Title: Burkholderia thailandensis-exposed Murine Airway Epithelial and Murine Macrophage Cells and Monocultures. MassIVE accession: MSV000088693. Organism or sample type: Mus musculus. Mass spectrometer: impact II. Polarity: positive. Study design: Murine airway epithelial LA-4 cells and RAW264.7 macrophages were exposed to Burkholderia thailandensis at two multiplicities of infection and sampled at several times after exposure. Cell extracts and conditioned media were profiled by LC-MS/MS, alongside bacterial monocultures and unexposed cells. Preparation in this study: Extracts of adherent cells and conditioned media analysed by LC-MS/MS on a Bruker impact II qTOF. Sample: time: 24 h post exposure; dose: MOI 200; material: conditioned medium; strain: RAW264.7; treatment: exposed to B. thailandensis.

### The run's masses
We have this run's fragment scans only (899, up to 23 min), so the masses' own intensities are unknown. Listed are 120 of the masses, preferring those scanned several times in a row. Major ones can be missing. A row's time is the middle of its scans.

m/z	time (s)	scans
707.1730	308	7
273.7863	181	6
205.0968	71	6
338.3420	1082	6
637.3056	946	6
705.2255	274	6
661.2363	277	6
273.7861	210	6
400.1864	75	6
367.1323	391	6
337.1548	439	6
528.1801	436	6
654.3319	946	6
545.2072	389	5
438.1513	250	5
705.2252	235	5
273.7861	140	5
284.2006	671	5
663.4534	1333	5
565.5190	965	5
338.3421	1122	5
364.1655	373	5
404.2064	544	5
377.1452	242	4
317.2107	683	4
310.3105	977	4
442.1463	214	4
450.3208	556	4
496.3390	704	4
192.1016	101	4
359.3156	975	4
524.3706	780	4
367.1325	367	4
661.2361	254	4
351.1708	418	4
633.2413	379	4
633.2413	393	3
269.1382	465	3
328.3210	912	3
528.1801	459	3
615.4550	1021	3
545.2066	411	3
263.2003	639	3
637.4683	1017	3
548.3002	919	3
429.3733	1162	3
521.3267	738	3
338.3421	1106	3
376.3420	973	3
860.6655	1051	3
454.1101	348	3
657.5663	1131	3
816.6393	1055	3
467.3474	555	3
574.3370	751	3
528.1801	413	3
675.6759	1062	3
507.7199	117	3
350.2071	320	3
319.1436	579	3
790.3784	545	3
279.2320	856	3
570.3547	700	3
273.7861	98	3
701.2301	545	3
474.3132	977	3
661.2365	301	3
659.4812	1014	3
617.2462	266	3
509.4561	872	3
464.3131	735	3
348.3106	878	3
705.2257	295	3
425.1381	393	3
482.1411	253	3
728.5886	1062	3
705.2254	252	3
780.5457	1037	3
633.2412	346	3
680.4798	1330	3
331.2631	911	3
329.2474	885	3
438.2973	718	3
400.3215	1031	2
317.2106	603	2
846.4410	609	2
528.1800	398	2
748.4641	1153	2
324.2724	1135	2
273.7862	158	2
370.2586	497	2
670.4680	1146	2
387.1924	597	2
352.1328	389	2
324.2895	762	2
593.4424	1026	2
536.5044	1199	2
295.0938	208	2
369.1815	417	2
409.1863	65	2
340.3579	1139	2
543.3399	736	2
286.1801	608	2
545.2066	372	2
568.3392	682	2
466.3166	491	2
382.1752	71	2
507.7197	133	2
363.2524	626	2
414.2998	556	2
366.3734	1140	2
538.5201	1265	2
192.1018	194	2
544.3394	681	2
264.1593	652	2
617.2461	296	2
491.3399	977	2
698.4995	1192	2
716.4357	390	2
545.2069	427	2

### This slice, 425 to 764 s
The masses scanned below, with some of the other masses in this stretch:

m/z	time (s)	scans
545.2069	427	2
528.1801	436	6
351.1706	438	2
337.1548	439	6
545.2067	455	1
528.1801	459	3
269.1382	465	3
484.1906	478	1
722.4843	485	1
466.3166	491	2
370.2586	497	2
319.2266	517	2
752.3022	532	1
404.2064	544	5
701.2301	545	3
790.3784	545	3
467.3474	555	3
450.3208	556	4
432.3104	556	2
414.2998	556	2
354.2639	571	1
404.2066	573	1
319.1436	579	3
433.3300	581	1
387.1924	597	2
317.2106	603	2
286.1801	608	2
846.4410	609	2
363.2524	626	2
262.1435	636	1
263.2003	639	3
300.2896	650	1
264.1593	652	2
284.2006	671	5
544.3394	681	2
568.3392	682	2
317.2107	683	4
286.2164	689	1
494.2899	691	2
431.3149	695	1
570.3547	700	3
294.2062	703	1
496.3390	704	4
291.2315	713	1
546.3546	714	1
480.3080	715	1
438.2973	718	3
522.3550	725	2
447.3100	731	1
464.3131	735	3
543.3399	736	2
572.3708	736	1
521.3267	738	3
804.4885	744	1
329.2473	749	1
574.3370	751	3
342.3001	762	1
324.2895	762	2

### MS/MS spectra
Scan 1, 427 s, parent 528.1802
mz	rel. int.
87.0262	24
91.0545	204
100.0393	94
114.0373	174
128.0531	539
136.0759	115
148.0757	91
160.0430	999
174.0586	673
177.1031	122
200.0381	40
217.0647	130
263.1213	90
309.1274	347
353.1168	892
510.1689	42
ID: C26H30N3O7S+; most likely C26H29N3O7S as [M+H]+. No structure assigned. Confidence 0.95. Likely class: Peptidomimetics.
Structure candidates for C26H29N3O7S [M+H]+, most likely first:
  CC1(C)SC(C(NC(=O)Cc2ccccc2)C(=O)O)N(C(=O)CNC(=O)Cc2ccccc2)C1C(=O)O 0.19
  something else 0.81
Annotated peaks:
  91.0545 C7H7+
  100.0393 C4H6NO2+
  114.0373 C5H8NS+
  128.0531 C6H10NS+
  136.0759 C8H10NO+
  148.0757 C9H10NO+
  160.0430 C6H10NO2S+
  174.0586 C7H12NO2S+
  177.1031 C10H13N2O+
  263.1213 C14H19N2OS+
  510.1689 C26H28N3O6S+

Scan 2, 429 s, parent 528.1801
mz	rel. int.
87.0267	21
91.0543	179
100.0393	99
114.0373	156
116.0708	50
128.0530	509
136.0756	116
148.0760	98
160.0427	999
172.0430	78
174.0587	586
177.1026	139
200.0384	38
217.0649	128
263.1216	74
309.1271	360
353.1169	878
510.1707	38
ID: C26H30N3O7S+; most likely C26H29N3O7S as [M+H]+. No structure assigned. Confidence 0.95. Likely class: Peptidomimetics.
Structure candidates for C26H29N3O7S [M+H]+, most likely first:
  CC1(C)SC(C(NC(=O)Cc2ccccc2)C(=O)O)N(C(=O)CNC(=O)Cc2ccccc2)C1C(=O)O 0.19
  something else 0.81
Annotated peaks:
  91.0543 C7H7+
  100.0393 C4H6NO2+
  114.0373 C5H8NS+
  116.0708 C5H10NO2+
  128.0530 C6H10NS+
  136.0756 C8H10NO+
  148.0760 C9H10NO+
  160.0427 C6H10NO2S+
  172.0430 C7H10NO2S+
  174.0587 C7H12NO2S+
  177.1026 C10H13N2O+
  263.1216 C14H19N2OS+

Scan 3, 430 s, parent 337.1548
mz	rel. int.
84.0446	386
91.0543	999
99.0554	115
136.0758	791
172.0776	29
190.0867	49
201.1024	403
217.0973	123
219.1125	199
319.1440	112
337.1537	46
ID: Composition C20H21N2O3+; not identified further. Confidence 0.98.
Annotated peaks:
  84.0446 C4H6NO+
  91.0543 C7H7+
  99.0554 C4H7N2O+
  136.0758 C8H10NO+
  190.0867 C11H12NO2+
  201.1024 C12H13N2O+
  217.0973 C12H13N2O2+
  219.1125 C12H15N2O2+
  319.1440 C20H19N2O2+
  337.1537 C20H21N2O3+ (precursor)

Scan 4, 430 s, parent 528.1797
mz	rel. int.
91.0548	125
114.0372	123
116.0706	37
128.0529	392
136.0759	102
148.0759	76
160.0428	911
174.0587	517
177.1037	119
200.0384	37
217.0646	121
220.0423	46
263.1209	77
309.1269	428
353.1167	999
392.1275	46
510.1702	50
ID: C26H30N3O7S+; most likely C26H29N3O7S as [M+H]+. No structure assigned. Confidence 0.95. Likely class: Peptidomimetics.
Structure candidates for C26H29N3O7S [M+H]+, most likely first:
  CC1(C)SC(C(NC(=O)Cc2ccccc2)C(=O)O)N(C(=O)CNC(=O)Cc2ccccc2)C1C(=O)O 0.19
  something else 0.81
Annotated peaks:
  91.0548 C7H7+
  114.0372 C5H8NS+
  128.0529 C6H10NS+
  136.0759 C8H10NO+
  148.0759 C9H10NO+
  160.0428 C6H10NO2S+
  174.0587 C7H12NO2S+
  220.0423 C11H10NO2S+
  263.1209 C14H19N2OS+
  392.1275 C18H22N3O5S+
  510.1702 C26H28N3O6S+

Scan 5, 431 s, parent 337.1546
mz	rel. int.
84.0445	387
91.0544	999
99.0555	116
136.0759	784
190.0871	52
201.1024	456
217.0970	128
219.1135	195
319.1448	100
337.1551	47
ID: Composition C20H21N2O3+; not identified further. Confidence 0.98.
Annotated peaks:
  84.0445 C4H6NO+
  91.0544 C7H7+
  99.0555 C4H7N2O+
  136.0759 C8H10NO+
  190.0871 C11H12NO2+
  201.1024 C12H13N2O+
  217.0970 C12H13N2O2+
  219.1135 C12H15N2O2+
  319.1448 C20H19N2O2+
  337.1551 C20H21N2O3+ (precursor)

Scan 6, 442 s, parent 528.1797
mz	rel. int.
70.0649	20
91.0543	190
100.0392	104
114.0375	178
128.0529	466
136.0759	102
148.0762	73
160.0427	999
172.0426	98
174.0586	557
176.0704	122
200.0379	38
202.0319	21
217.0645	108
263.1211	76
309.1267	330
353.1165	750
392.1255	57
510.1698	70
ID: C26H30N3O7S+; most likely C26H29N3O7S as [M+H]+. No structure assigned. Confidence 0.94. Likely class: Peptidomimetics.
Structure candidates for C26H29N3O7S [M+H]+, most likely first:
  CC1(C)SC(C(NC(=O)Cc2ccccc2)C(=O)O)N(C(=O)CNC(=O)Cc2ccccc2)C1C(=O)O 0.19
  something else 0.81
Annotated peaks:
  91.0543 C7H7+
  100.0392 C4H6NO2+
  114.0375 C5H8NS+
  128.0529 C6H10NS+
  136.0759 C8H10NO+
  148.0762 C9H10NO+
  160.0427 C6H10NO2S+
  172.0426 C7H10NO2S+
  174.0586 C7H12NO2S+
  176.0704 C10H10NO2+
  263.1211 C14H19N2OS+
  510.1698 C26H28N3O6S+

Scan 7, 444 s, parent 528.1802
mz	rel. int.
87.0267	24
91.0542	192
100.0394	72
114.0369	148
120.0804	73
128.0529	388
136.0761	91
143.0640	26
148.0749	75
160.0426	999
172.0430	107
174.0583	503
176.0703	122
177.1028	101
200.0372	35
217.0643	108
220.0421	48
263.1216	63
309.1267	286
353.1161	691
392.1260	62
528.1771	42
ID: C26H30N3O7S+; most likely C26H29N3O7S as [M+H]+. No structure assigned. Confidence 0.94. Likely class: Peptidomimetics.
Structure candidates for C26H29N3O7S [M+H]+, most likely first:
  CC1(C)SC(C(NC(=O)Cc2ccccc2)C(=O)O)N(C(=O)CNC(=O)Cc2ccccc2)C1C(=O)O 0.19
  something else 0.81
Annotated peaks:
  91.0542 C7H7+
  100.0394 C4H6NO2+
  114.0369 C5H8NS+
  120.0804 C8H10N+
  128.0529 C6H10NS+
  136.0761 C8H10NO+
  148.0749 C9H10NO+
  160.0426 C6H10NO2S+
  172.0430 C7H10NO2S+
  174.0583 C7H12NO2S+
  176.0703 C10H10NO2+
  177.1028 C10H13N2O+
  220.0421 C11H10NO2S+
  263.1216 C14H19N2OS+
  528.1771 C26H30N3O7S+ (precursor)

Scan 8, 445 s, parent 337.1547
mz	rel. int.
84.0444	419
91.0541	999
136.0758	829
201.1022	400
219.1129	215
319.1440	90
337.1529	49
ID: Composition C20H21N2O3+; not identified further. Confidence 0.98.
Annotated peaks:
  84.0444 C4H6NO+
  91.0541 C7H7+
  136.0758 C8H10NO+
  201.1022 C12H13N2O+
  219.1129 C12H15N2O2+
  319.1440 C20H19N2O2+
  337.1529 C20H21N2O3+ (precursor)

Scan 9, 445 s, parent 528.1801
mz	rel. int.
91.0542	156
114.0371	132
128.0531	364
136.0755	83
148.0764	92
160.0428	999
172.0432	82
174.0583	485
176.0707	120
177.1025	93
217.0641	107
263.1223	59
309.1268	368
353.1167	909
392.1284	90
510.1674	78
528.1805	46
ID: C26H30N3O7S+; most likely C26H29N3O7S as [M+H]+. No structure assigned. Confidence 0.95. Likely class: Peptidomimetics.
Structure candidates for C26H29N3O7S [M+H]+, most likely first:
  CC1(C)SC(C(NC(=O)Cc2ccccc2)C(=O)O)N(C(=O)CNC(=O)Cc2ccccc2)C1C(=O)O 0.19
  something else 0.81
Annotated peaks:
  91.0542 C7H7+
  114.0371 C5H8NS+
  128.0531 C6H10NS+
  136.0755 C8H10NO+
  148.0764 C9H10NO+
  160.0428 C6H10NO2S+
  172.0432 C7H10NO2S+
  174.0583 C7H12NO2S+
  176.0707 C10H10NO2+
  177.1025 C10H13N2O+
  263.1223 C14H19N2OS+
  392.1284 C18H22N3O5S+
  510.1674 C26H28N3O6S+
  528.1805 C26H30N3O7S+ (precursor)

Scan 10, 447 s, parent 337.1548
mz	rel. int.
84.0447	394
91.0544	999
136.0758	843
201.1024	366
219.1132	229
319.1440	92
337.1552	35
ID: Composition C20H21N2O3+; not identified further. Confidence 0.98.
Annotated peaks:
  84.0447 C4H6NO+
  91.0544 C7H7+
  136.0758 C8H10NO+
  201.1024 C12H13N2O+
  219.1132 C12H15N2O2+
  319.1440 C20H19N2O2+
  337.1552 C20H21N2O3+ (precursor)

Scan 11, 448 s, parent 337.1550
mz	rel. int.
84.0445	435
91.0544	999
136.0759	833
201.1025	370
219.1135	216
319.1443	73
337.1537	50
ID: Composition C20H21N2O3+; not identified further. Confidence 0.98.
Annotated peaks:
  84.0445 C4H6NO+
  91.0544 C7H7+
  136.0759 C8H10NO+
  201.1025 C12H13N2O+
  219.1135 C12H15N2O2+
  319.1443 C20H19N2O2+
  337.1537 C20H21N2O3+ (precursor)

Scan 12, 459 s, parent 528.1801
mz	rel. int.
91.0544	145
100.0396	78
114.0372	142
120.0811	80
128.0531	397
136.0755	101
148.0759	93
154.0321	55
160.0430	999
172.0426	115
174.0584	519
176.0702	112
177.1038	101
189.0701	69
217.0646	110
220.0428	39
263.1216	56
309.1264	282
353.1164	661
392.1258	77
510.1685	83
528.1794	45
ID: C26H30N3O7S+; most likely C26H29N3O7S as [M+H]+. No structure assigned. Confidence 0.94. Likely class: Peptidomimetics.
Structure candidates for C26H29N3O7S [M+H]+, most likely first:
  CC1(C)SC(C(NC(=O)Cc2ccccc2)C(=O)O)N(C(=O)CNC(=O)Cc2ccccc2)C1C(=O)O 0.19
  something else 0.81
Annotated peaks:
  91.0544 C7H7+
  100.0396 C4H6NO2+
  114.0372 C5H8NS+
  120.0811 C8H10N+
  128.0531 C6H10NS+
  136.0755 C8H10NO+
  148.0759 C9H10NO+
  154.0321 C7H8NOS+
  160.0430 C6H10NO2S+
  172.0426 C7H10NO2S+
  174.0584 C7H12NO2S+
  176.0702 C10H10NO2+
  263.1216 C14H19N2OS+
  510.1685 C26H28N3O6S+
  528.1794 C26H30N3O7S+ (precursor)

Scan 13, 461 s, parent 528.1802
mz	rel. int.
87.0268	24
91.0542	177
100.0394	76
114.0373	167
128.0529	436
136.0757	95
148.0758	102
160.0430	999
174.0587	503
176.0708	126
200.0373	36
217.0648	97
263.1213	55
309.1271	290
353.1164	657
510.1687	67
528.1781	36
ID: C26H30N3O7S+; most likely C26H29N3O7S as [M+H]+. No structure assigned. Confidence 0.95. Likely class: Peptidomimetics.
Structure candidates for C26H29N3O7S [M+H]+, most likely first:
  CC1(C)SC(C(NC(=O)Cc2ccccc2)C(=O)O)N(C(=O)CNC(=O)Cc2ccccc2)C1C(=O)O 0.19
  something else 0.81
Annotated peaks:
  91.0542 C7H7+
  100.0394 C4H6NO2+
  114.0373 C5H8NS+
  128.0529 C6H10NS+
  136.0757 C8H10NO+
  148.0758 C9H10NO+
  160.0430 C6H10NO2S+
  174.0587 C7H12NO2S+
  176.0708 C10H10NO2+
  263.1213 C14H19N2OS+
  510.1687 C26H28N3O6S+
  528.1781 C26H30N3O7S+ (precursor)

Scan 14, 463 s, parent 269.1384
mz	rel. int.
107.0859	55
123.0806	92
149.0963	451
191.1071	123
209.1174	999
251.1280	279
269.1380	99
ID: Composition C14H21O5+; not identified further. Confidence 0.99.
Annotated peaks:
  107.0859 C8H11+
  123.0806 C8H11O+
  149.0963 C10H13O+
  191.1071 C12H15O2+
  209.1174 C12H17O3+
  251.1280 C14H19O4+
  269.1380 C14H21O5+ (precursor)

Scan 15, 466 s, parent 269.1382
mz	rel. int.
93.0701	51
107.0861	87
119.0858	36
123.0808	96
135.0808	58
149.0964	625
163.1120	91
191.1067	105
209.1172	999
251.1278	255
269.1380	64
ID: Composition C14H21O5+; not identified further. Confidence 0.99.
Annotated peaks:
  93.0701 C7H9+
  107.0861 C8H11+
  123.0808 C8H11O+
  135.0808 C9H11O+
  149.0964 C10H13O+
  163.1120 C11H15O+
  191.1067 C12H15O2+
  209.1172 C12H17O3+
  251.1278 C14H19O4+
  269.1380 C14H21O5+ (precursor)

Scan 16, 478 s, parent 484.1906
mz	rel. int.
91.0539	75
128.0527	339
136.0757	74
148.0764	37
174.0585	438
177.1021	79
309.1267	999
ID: Ion formula probably C25H30N3O5S+. Confidence 0.72.
Structure candidates for C25H29N3O5S [M+H]+, most likely first:
  CC1(C)SC(CNC(=O)Cc2ccccc2)N(C(=O)CNC(=O)Cc2ccccc2)C1C(=O)O 0.16
  something else 0.84
Annotated peaks:
  91.0539 C7H7+
  128.0527 C6H10NS+
  136.0757 C8H10NO+
  174.0585 C7H12NO2S+
  177.1021 C10H13N2O+

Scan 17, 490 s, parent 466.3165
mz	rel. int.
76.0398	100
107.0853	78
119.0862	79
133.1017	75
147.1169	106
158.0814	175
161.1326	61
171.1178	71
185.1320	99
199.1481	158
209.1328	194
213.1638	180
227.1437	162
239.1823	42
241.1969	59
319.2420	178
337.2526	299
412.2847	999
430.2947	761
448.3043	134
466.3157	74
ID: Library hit: glycocholic acid; C26H43NO6; [M+H]+; C1CC(C(C)CCC(=O)NCC(=O)O)C2(C)C(O)CC3C(C(O)CC4CC(O)CCC43C)C12. Class: Lipids and lipid-like molecules > Steroids and steroid derivatives.
Annotated peaks:
  76.0398 C2H6NO2+
  107.0853 C8H11+
  119.0862 C9H11+
  133.1017 C10H13+
  147.1169 C11H15+
  158.0814 C7H12NO3+ (piece *C(C)CCC(=O)NCC(=O)O)
  161.1326 C12H17+
  171.1178 C13H15+
  185.1320 C14H17+
  199.1481 C15H19+
  209.1328 C16H17+
  213.1638 C16H21+
  227.1437 C16H19O+
  319.2420 C24H31+
  337.2526 C24H33O+
  412.2847 C26H38NO3+
  430.2947 C26H40NO4+
  448.3043 C26H42NO5+
  466.3157 C26H44NO6+ (precursor)

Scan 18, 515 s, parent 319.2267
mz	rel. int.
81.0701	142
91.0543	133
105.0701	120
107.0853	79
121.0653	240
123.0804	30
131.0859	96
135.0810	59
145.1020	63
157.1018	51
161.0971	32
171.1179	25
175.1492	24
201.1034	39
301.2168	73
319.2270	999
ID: Composition C20H31O3+; not identified further. Confidence 1.00.
Structure candidates, most likely first:
  CCCCCCC=CC1=C(CC=CCCCC(=O)O)C(=O)CC1 as [M+H]+ 0.13
  Prostaglandin A1, CCCCCC(O)C=CC1C=CC(=O)C1CCCCCCC(=O)O as [M+H-H2O]+ 0.05
  CCCCCC=CC=C1C(=O)CCC1CC=CCCCC(=O)O as [M+H]+ 0.04
  CCCCCC(O)C=CC1=C(CCCCCCC(=O)O)CCC1=O as [M+H-H2O]+ 0.03
  something else 0.75
Annotated peaks:
  81.0701 C6H9+
  91.0543 C7H7+
  105.0701 C8H9+
  107.0853 C8H11+
  121.0653 C8H9O+
  123.0804 C8H11O+
  131.0859 C10H11+
  135.0810 C9H11O+
  145.1020 C11H13+
  157.1018 C12H13+
  161.0971 C11H13O+
  175.1492 C13H19+
  301.2168 C20H29O2+
  319.2270 C20H31O3+ (precursor)

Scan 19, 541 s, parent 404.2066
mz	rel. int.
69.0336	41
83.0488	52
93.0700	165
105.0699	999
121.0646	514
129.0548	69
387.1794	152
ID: C22H30NO6+; most likely C22H26O6 as [M+NH4]+. No structure assigned. Confidence 0.96.
Structure candidates for C22H26O6 [M+NH4]+, most likely first:
  Cc1ccc(C2OC3COC(c4ccc(C)cc4)OC3C(C(O)CO)O2)cc1 0.47
  Cc1ccc(C2OCC(C(O)C(O)C3COC(c4ccc(C)cc4)O3)O2)cc1 0.09
  Cc1ccccc1C1OC2COC(c3ccccc3C)OC2C(C(O)CO)O1 0.04
  Cc1ccc(C2OCC(C3OC(c4ccc(C)cc4)OC3C(O)CO)O2)cc1 0.03
  something else 0.37
Annotated peaks:
  69.0336 C4H5O+
  83.0488 C5H7O+
  93.0700 C7H9+
  105.0699 C8H9+
  121.0646 C8H9O+
  129.0548 C6H9O3+
  387.1794 C22H27O6+

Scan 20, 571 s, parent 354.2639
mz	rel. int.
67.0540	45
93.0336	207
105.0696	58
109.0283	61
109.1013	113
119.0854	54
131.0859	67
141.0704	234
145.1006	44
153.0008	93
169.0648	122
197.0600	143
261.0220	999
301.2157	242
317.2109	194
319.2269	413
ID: Ion formula probably C20H36NO4+. Much of the strong signal is not assigned to this ion.

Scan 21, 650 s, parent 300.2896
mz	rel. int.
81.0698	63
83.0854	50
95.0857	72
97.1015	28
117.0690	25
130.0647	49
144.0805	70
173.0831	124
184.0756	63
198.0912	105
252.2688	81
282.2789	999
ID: Tentative: SPB 18:1;O2 (C18H37NO2, [M+H]+). Only the carbons, unsaturation and extra oxygens of the chain are known. Class: sphingoid base.
Annotated peaks:
  81.0698 C6H9+
  83.0854 C6H11+
  95.0857 C7H11+
  97.1015 C7H13+
  252.2688 C17H34N+
  282.2789 C18H36NO+

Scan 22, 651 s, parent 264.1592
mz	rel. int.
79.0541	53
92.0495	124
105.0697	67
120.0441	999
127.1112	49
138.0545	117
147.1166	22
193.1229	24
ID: Composition C15H22NO3+; not identified further. Confidence 1.00. Likely class: Benzene and substituted derivatives.
Annotated peaks:
  79.0541 C6H7+
  92.0495 C6H6N+
  105.0697 C8H9+
  120.0441 C7H6NO+
  127.1112 C8H15O+
  138.0545 C7H8NO2+

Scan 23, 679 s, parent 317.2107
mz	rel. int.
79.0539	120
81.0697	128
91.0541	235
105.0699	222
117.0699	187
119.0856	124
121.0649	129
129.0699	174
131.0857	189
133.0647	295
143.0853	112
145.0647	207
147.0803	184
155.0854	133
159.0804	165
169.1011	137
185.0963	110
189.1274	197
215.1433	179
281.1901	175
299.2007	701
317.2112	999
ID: Composition C20H29O3+; not identified further. Confidence 1.00.
Annotated peaks:
  79.0539 C6H7+
  81.0697 C6H9+
  91.0541 C7H7+
  105.0699 C8H9+
  117.0699 C9H9+
  119.0856 C9H11+
  121.0649 C8H9O+
  129.0699 C10H9+
  131.0857 C10H11+
  133.0647 C9H9O+
  143.0853 C11H11+
  145.0647 C10H9O+
  147.0803 C10H11O+
  155.0854 C12H11+
  159.0804 C11H11O+
  169.1011 C13H13+
  185.0963 C13H13O+
  189.1274 C13H17O+
  215.1433 C15H19O+
  281.1901 C20H25O+
  299.2007 C20H27O2+
  317.2112 C20H29O3+ (precursor)

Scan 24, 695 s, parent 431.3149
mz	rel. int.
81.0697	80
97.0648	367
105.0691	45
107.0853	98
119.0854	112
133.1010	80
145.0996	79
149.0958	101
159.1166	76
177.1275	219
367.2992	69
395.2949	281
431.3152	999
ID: Composition C27H43O4+; not identified further. Confidence 1.00. Likely class: Steroids and steroid derivatives.
Annotated peaks:
  81.0697 C6H9+
  97.0648 C6H9O+
  105.0691 C8H9+
  107.0853 C8H11+
  119.0854 C9H11+
  133.1010 C10H13+
  149.0958 C10H13O+
  159.1166 C12H15+
  177.1275 C12H17O+
  367.2992 C26H39O+
  395.2949 C27H39O2+
  431.3152 C27H43O4+ (precursor)

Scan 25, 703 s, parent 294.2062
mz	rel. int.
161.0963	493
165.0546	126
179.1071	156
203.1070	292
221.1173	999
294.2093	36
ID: [M+H]+ of dopamine-C9:0 (C17H27NO3); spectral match. CCCCCCCCC(=O)NCCc1ccc(O)c(O)c1.
Annotated peaks:
  161.0963 C11H13O+
  165.0546 C9H9O3+
  179.1071 C11H15O2+
  221.1173 C13H17O3+
  294.2093 C17H28NO3+ (precursor)

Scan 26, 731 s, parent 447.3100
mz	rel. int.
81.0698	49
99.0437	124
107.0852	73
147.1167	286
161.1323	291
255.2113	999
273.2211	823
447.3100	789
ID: Composition C27H43O5+; not identified further. Confidence 1.00. Likely class: Steroids and steroid derivatives.
Annotated peaks:
  81.0698 C6H9+
  99.0437 C5H7O2+
  107.0852 C8H11+
  147.1167 C11H15+
  161.1323 C12H17+
  255.2113 C19H27+
  273.2211 C19H29O+
  447.3100 C27H43O5+ (precursor)

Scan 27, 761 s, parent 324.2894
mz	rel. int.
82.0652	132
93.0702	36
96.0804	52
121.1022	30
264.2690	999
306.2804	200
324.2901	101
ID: Composition C20H38NO2+; not identified further. Confidence 1.00.
Annotated peaks:
  82.0652 C5H8N+
  96.0804 C6H10N+
  264.2690 C18H34N+
  306.2804 C20H36NO+
  324.2901 C20H38NO2+ (precursor)

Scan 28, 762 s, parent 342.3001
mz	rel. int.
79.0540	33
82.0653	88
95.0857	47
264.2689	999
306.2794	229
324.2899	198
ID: A weak lead: Cer 20:1;O2, C20H39NO3, [M+H]+. Confidence 0.60.
Annotated peaks:
  82.0653 C5H8N+
  95.0857 C7H11+
  264.2689 C18H34N+
  306.2794 C20H36NO+
  324.2899 C20H38NO2+

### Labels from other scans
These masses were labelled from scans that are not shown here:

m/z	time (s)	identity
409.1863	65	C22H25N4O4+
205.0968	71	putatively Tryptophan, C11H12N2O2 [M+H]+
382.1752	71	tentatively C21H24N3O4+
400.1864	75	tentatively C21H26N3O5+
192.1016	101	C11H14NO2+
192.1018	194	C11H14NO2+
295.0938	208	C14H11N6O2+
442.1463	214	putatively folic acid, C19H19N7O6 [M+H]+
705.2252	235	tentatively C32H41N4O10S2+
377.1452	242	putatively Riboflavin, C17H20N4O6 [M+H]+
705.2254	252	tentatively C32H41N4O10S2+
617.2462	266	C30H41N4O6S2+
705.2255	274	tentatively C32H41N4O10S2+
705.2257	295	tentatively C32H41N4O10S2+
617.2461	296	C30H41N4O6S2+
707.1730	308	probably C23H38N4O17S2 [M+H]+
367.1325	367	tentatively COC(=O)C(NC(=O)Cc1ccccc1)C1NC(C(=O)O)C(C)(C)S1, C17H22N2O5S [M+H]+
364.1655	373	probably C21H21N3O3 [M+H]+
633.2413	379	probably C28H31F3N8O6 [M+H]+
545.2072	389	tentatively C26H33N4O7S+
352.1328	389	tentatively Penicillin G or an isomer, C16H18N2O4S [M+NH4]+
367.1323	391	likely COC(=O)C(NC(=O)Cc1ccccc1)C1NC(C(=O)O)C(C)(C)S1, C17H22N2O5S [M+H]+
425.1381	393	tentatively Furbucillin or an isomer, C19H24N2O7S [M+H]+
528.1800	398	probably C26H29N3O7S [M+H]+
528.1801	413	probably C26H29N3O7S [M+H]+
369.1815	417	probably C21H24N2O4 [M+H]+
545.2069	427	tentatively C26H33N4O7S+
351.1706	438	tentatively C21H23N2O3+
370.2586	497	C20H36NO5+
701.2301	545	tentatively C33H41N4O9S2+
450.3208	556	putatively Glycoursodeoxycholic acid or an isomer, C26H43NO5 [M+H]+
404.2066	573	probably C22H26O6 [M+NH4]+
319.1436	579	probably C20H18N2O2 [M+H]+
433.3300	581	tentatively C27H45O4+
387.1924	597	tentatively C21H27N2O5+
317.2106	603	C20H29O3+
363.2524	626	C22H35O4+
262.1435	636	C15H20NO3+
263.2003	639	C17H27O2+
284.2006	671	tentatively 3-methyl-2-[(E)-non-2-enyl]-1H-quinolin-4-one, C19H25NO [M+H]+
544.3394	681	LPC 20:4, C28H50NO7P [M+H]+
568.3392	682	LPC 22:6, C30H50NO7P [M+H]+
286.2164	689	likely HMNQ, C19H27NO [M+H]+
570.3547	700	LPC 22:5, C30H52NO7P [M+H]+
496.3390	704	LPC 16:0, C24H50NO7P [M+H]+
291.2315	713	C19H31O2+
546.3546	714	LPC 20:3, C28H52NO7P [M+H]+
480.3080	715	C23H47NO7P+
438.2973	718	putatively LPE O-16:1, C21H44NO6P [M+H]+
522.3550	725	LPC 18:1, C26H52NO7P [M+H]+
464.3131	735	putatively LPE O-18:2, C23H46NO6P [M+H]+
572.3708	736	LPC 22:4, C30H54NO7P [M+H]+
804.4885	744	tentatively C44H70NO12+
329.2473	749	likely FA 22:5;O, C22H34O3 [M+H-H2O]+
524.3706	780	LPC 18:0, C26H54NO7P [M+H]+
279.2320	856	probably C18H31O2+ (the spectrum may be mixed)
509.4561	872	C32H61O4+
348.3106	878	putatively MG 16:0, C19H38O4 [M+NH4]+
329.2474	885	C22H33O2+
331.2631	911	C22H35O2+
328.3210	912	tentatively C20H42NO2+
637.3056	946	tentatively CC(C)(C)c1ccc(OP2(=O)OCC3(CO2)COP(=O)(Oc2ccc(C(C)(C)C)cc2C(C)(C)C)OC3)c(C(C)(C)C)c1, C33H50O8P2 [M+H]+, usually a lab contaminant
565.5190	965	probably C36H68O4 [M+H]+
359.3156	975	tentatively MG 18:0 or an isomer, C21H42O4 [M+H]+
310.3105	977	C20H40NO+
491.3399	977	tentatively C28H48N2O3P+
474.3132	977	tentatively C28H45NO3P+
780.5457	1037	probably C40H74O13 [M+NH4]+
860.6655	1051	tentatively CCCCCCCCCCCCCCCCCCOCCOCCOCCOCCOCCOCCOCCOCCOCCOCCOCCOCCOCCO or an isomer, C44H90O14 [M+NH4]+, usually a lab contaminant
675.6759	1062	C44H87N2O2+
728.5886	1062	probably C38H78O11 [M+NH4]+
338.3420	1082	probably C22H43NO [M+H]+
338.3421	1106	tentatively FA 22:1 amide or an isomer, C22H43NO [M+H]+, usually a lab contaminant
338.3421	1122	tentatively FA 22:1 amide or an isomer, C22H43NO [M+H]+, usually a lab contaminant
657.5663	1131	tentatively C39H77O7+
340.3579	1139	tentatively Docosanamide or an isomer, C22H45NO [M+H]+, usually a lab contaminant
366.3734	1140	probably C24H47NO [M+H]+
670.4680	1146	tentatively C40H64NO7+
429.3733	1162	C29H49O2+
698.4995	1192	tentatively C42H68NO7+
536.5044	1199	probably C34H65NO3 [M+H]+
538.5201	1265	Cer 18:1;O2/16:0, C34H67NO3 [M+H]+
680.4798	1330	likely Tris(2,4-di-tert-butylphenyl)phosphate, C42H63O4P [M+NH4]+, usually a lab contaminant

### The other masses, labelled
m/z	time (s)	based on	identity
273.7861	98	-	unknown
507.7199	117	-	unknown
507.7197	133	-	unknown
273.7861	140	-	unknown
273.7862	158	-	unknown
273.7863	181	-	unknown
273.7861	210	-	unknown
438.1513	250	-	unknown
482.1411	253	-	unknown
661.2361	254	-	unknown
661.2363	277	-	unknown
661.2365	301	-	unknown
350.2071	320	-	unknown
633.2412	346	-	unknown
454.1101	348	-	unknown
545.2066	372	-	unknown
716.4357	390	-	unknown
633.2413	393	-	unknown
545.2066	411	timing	probably [M+NH4]+ of the molecule that gives 528.1801 (C26H29N3O7S)
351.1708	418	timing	probably [M+H-H2O]+ of the molecule that gives 369.1815 (C21H24N2O4)
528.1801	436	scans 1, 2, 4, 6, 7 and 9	probably C26H29N3O7S [M+H]+
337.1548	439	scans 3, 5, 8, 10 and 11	C20H21N2O3+
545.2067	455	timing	probably [M+NH4]+ of the molecule that gives 528.1801 (C26H29N3O7S)
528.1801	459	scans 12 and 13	probably C26H29N3O7S [M+H]+
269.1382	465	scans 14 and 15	C14H21O5+
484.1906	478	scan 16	tentatively C25H30N3O5S+
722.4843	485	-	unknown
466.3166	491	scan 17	putatively glycocholic acid, C26H43NO6 [M+H]+
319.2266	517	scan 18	C20H31O3+
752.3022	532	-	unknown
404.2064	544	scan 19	probably C22H26O6 [M+NH4]+
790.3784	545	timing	probably [2M+NH4]+ of the molecule that gives 404.2064 (C22H26O6)
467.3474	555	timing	probably [M+NH4]+ of the molecule that gives 450.3208 (putatively Glycoursodeoxycholic acid or an isomer)
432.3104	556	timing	probably [M+H-H2O]+ of the molecule that gives 450.3208 (putatively Glycoursodeoxycholic acid or an isomer)
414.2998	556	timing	probably [M+H-2H2O]+ of the molecule that gives 450.3208 (putatively Glycoursodeoxycholic acid or an isomer)
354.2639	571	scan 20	tentatively C20H36NO4+ (the spectrum may be mixed)
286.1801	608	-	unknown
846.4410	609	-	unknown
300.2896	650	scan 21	tentatively SPB 18:1;O2 or an isomer, C18H37NO2 [M+H]+
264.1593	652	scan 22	C15H22NO3+
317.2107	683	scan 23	C20H29O3+
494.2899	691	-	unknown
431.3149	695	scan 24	C27H43O4+
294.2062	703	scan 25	putatively dopamine-C9:0, C17H27NO3 [M+H]+
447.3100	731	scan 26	C27H43O5+
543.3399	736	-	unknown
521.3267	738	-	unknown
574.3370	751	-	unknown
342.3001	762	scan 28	tentatively Cer 20:1;O2, C20H39NO3 [M+H]+
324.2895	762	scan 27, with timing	probably [M+H-H2O]+ of the molecule that gives 342.3001 (tentatively Cer 20:1;O2)
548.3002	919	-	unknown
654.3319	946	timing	probably [M+NH4]+ of the molecule that gives 637.3056 (C33H50O8P2), usually a lab contaminant
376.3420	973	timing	probably [M+NH4]+ of the molecule that gives 359.3156 (tentatively MG 18:0 or an isomer)
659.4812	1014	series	probably a PEG-type polymer or detergent, in a series with steps of C2H4O
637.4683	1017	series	probably a PEG-type polymer or detergent, in a series with steps of C2H4O
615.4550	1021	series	probably a PEG-type polymer or detergent, in a series with steps of C2H4O
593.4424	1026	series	probably a PEG-type polymer or detergent, in a series with steps of C2H4O
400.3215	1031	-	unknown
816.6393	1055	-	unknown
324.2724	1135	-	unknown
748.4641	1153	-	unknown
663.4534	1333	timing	probably [M+H]+ of the molecule that gives 680.4798 (likely Tris(2,4-di-tert-butylphenyl)phosphate), usually a lab contaminant

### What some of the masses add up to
- At 413 s, 2 masses probably come from one molecule, C26H29N3O7S: 528.1801 [M+H]+ and 545.2066 [M+NH4]+.
- At 417 s, 2 masses probably come from one molecule, C21H24N2O4: 369.1815 [M+H]+ and 351.1708 [M+H-H2O]+.
- At 459 s, 2 masses probably come from one molecule, C26H29N3O7S: 528.1801 [M+H]+ and 545.2067 [M+NH4]+.
- At 544 s, 2 masses probably come from one molecule, C22H26O6: 404.2064 [M+NH4]+ and 790.3784 [2M+NH4]+.
- At 556 s, 4 masses probably come from one molecule, putatively Glycoursodeoxycholic acid or an isomer (C26H43NO5): 450.3208 [M+H]+, 467.3474 [M+NH4]+, 432.3104 [M+H-H2O]+ and 414.2998 [M+H-2H2O]+.
- At 762 s, 2 masses probably come from one molecule, tentatively Cer 20:1;O2 (C20H39NO3): 342.3001 [M+H]+ and 324.2895 [M+H-H2O]+.
- At 946 s, 2 masses probably come from one molecule, tentatively CC(C)(C)c1ccc(OP2(=O)OCC3(CO2)COP(=O)(Oc2ccc(C(C)(C)C)cc2C(C)(C)C)OC3)c(C(C)(C)C)c1 (C33H50O8P2), usually a lab contaminant: 637.3056 [M+H]+ and 654.3319 [M+NH4]+.
- At 975 s, 2 masses probably come from one molecule, tentatively MG 18:0 or an isomer (C21H42O4): 359.3156 [M+H]+ and 376.3420 [M+NH4]+.
- At 1330 s, 2 masses probably come from one molecule, likely Tris(2,4-di-tert-butylphenyl)phosphate (C42H63O4P), usually a lab contaminant: 680.4798 [M+NH4]+ and 663.4534 [M+H]+.